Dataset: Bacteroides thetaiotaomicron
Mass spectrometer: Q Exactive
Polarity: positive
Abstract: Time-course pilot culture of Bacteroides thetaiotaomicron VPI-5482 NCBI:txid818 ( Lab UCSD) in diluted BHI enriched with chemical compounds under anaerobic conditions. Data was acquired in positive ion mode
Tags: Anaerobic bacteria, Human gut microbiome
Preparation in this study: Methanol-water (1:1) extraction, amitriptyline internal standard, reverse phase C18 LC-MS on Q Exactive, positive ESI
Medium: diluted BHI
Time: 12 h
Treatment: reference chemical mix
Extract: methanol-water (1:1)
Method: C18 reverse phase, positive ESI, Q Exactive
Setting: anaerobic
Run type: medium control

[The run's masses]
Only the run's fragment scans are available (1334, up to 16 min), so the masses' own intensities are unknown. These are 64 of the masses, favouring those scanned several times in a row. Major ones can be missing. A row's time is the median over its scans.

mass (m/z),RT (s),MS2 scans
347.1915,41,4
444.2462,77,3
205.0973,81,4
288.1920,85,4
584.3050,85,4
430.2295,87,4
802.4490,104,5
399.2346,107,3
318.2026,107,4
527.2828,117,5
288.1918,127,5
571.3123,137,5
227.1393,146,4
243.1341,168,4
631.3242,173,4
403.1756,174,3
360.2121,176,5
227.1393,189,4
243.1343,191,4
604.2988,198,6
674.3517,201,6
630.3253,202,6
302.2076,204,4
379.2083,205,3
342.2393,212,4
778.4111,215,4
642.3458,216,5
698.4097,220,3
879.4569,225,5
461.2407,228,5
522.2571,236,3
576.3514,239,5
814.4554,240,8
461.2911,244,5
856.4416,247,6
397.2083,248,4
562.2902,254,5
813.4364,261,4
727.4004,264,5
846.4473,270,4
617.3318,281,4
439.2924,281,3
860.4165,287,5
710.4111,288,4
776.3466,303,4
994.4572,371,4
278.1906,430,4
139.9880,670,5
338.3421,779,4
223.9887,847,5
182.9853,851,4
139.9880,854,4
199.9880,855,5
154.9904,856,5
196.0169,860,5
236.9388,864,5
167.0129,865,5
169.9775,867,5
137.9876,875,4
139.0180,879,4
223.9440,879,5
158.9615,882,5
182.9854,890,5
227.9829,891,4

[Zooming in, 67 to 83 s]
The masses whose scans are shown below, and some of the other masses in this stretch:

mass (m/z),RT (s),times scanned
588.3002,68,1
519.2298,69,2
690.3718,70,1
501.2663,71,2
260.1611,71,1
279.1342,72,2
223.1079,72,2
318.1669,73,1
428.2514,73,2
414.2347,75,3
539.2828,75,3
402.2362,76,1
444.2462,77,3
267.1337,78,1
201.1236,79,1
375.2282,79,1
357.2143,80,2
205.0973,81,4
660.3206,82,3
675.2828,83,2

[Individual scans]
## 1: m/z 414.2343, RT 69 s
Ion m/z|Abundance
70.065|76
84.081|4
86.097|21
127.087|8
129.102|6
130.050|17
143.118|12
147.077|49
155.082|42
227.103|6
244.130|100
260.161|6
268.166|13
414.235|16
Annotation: C18H32N5O6+; most likely C18H31N5O6 as [M+H]+. No structure assigned. Class: Polypeptides.
Annotated peaks:
70.065 C4H8N+
84.081 C5H10N+
86.097 C5H12N+
127.087 C6H11N2O+
129.102 C6H13N2O+
130.050 C5H8NO3+
143.118 C7H15N2O+
147.077 C5H11N2O3+
155.082 C7H11N2O2+
227.103 C10H15N2O4+
244.130 C10H18N3O4+
260.161 C11H22N3O4+
268.166 C13H22N3O3+
414.235 precursor

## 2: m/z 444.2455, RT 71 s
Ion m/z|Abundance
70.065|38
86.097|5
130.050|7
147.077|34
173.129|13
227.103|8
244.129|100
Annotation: C19H34N5O7+; most likely C19H33N5O7 as [M+H]+. No structure assigned.
Annotated peaks:
70.065 C4H8N+
86.097 C5H12N+
130.050 C5H8NO3+
147.077 C5H11N2O3+
173.129 C8H17N2O2+
227.103 C10H15N2O4+
244.129 C10H18N3O4+

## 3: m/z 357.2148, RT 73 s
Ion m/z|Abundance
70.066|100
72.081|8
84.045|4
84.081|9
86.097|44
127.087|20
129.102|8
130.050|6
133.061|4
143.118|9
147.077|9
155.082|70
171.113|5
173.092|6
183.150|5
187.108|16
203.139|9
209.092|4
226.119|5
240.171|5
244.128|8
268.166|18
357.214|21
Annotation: C16H29N4O5+; most likely C16H28N4O5 as [M+H]+. No structure assigned. Class: Polypeptides.
Chance of each structure for C16H28N4O5 [M+H]+:
CCC(C)C(NC(=O)CNC(=O)C1CCCN1)C(=O)NC(C)C(=O)O (in silico), p=0.08
CC(C)CC(NC(=O)CNC(=O)C1CCCN1)C(=O)NC(C)C(=O)O (in silico), p=0.03
not listed, p=0.89
Annotated peaks:
70.066 C4H8N+
72.081 C4H10N+
84.045 C4H6NO+
84.081 C5H10N+
86.097 C5H12N+
127.087 C6H11N2O+
129.102 C6H13N2O+
130.050 C5H8NO3+
133.061 C4H9N2O3+
143.118 C7H15N2O+
147.077 C5H11N2O3+
155.082 C7H11N2O2+
171.113 C8H15N2O2+
173.092 C7H13N2O3+
183.150 C10H19N2O+
187.108 C8H15N2O3+
203.139 C9H19N2O3+
209.092 C10H13N2O3+
226.119 C10H16N3O3+
240.171 C12H22N3O2+
268.166 C13H22N3O3+
357.214 precursor

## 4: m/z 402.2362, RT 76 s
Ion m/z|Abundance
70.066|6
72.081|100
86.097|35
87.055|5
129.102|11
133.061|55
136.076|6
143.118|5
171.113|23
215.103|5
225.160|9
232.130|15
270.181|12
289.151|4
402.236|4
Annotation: C17H32N5O6+; most likely C17H31N5O6 as [M+H]+. No structure assigned. Class: Polypeptides.
Chance of each structure for C17H31N5O6 [M+H]+:
CCC(C)C(N)C(=O)NCC(=O)NC(C(=O)NC(CC(N)=O)C(=O)O)C(C)C (in silico), p=0.10
CC(C)CC(N)C(=O)NCC(=O)NC(C(=O)NC(CC(N)=O)C(=O)O)C(C)C (in silico), p=0.06
not listed, p=0.84
Annotated peaks:
70.066 C4H8N+
72.081 C4H10N+
86.097 C5H12N+
87.055 C3H7N2O+
129.102 C6H13N2O+
133.061 C4H9N2O3+
136.076 C8H10NO+
143.118 C7H15N2O+
171.113 C8H15N2O2+
215.103 C9H15N2O4+
225.160 C12H21N2O2+
232.130 C9H18N3O4+
270.181 C13H24N3O3+
289.151 C11H21N4O5+
402.236 precursor

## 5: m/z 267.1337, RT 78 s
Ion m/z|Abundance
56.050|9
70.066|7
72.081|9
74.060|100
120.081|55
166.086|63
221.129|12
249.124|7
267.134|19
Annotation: Neutral formula C13H18N2O4 ([M+H]+); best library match H-Thr-Phe-OH, SMILES CC(O)C(N)C(=O)NC(Cc1ccccc1)C(=O)O.
Annotated peaks:
56.050 C3H6N+
70.066 C4H8N+
72.081 C4H10N+
74.060 C3H8NO+
120.081 C8H10N+ phenylalanine immonium
166.086 C9H12NO2+ from *NC(Cc1ccccc1)C(=O)O
221.129 C12H17N2O2+
249.124 C13H17N2O3+
267.134 precursor

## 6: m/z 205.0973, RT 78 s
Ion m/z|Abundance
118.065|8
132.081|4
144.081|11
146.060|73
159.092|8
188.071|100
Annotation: Putatively Tryptophan (C11H12N2O2, [M+H]+): C(=O)(O)C(N)Cc1c[nH]c2ccccc12 The isomer O=C(O)CNCc1c[nH]c2ccccc12 fits about as well.
Annotated peaks:
118.065 C8H8N+
132.081 C9H10N+
144.081 C10H10N+
146.060 C9H8NO+
159.092 C10H11N2+
188.071 C11H10NO2+

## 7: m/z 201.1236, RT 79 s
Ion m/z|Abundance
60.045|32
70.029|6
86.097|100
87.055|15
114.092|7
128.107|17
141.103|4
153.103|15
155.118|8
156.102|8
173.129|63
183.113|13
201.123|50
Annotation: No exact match. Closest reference: Ser-Ile, CCC(C)C(NC(=O)C(N)CO)C(=O)O ([M+H]+ 219.1339), shifted by -18.0106 (-H2O). That gives C9H17N2O3+. The link is tentative.
Annotated peaks:
60.045 C2H6NO+
70.029 C3H4NO+
86.097 C5H12N+
87.055 C3H7N2O+
114.092 C6H12NO+
128.107 C7H14NO+
155.118 C8H15N2O+
173.129 C8H17N2O2+
183.113 C9H15N2O2+
201.123 precursor

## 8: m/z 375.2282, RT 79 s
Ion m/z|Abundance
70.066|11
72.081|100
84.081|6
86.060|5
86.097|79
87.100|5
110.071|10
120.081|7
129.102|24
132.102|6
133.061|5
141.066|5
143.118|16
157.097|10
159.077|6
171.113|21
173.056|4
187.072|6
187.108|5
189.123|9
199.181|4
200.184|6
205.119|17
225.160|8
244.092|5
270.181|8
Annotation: Level 4: C21H30N2O4 | [M+H]+.
Annotated peaks:
70.066 C4H8N+
72.081 C4H10N+
84.081 C5H10N+
86.060 C4H8NO+
86.097 C5H12N+
120.081 C8H10N+
129.102 C6H13N2O+
132.102 C6H14NO2+
133.061 C4H9N2O3+
141.066 C6H9N2O2+
143.118 C7H15N2O+
157.097 C7H13N2O2+
159.077 C6H11N2O3+
171.113 C8H15N2O2+
173.056 C6H9N2O4+
187.072 C7H11N2O4+
187.108 C8H15N2O3+
189.123 C8H17N2O3+
199.181 C11H23N2O+
205.119 C8H17N2O4+
225.160 C12H21N2O2+

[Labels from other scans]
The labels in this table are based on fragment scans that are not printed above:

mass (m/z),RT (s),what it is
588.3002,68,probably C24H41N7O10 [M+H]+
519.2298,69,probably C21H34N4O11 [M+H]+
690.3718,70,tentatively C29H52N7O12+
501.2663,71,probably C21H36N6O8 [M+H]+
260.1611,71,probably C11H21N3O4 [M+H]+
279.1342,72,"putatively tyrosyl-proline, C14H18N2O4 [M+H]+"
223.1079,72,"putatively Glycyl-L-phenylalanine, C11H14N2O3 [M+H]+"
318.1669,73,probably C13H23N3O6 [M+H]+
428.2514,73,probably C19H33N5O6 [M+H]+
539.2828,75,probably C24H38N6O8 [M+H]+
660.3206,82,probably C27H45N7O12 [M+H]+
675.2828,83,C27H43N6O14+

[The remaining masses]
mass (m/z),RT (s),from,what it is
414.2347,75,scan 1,probably C18H31N5O6 [M+H]+
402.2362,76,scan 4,probably C17H31N5O6 [M+H]+
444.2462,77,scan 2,probably C19H33N5O7 [M+H]+
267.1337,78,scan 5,"putatively H-Thr-Phe-OH, C13H18N2O4 [M+H]+"
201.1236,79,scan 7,C9H17N2O3+
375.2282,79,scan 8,probably C21H30N2O4 [M+H]+
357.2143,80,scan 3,probably C16H28N4O5 [M+H]+
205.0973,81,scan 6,"putatively Tryptophan or an isomer, C11H12N2O2 [M+H]+"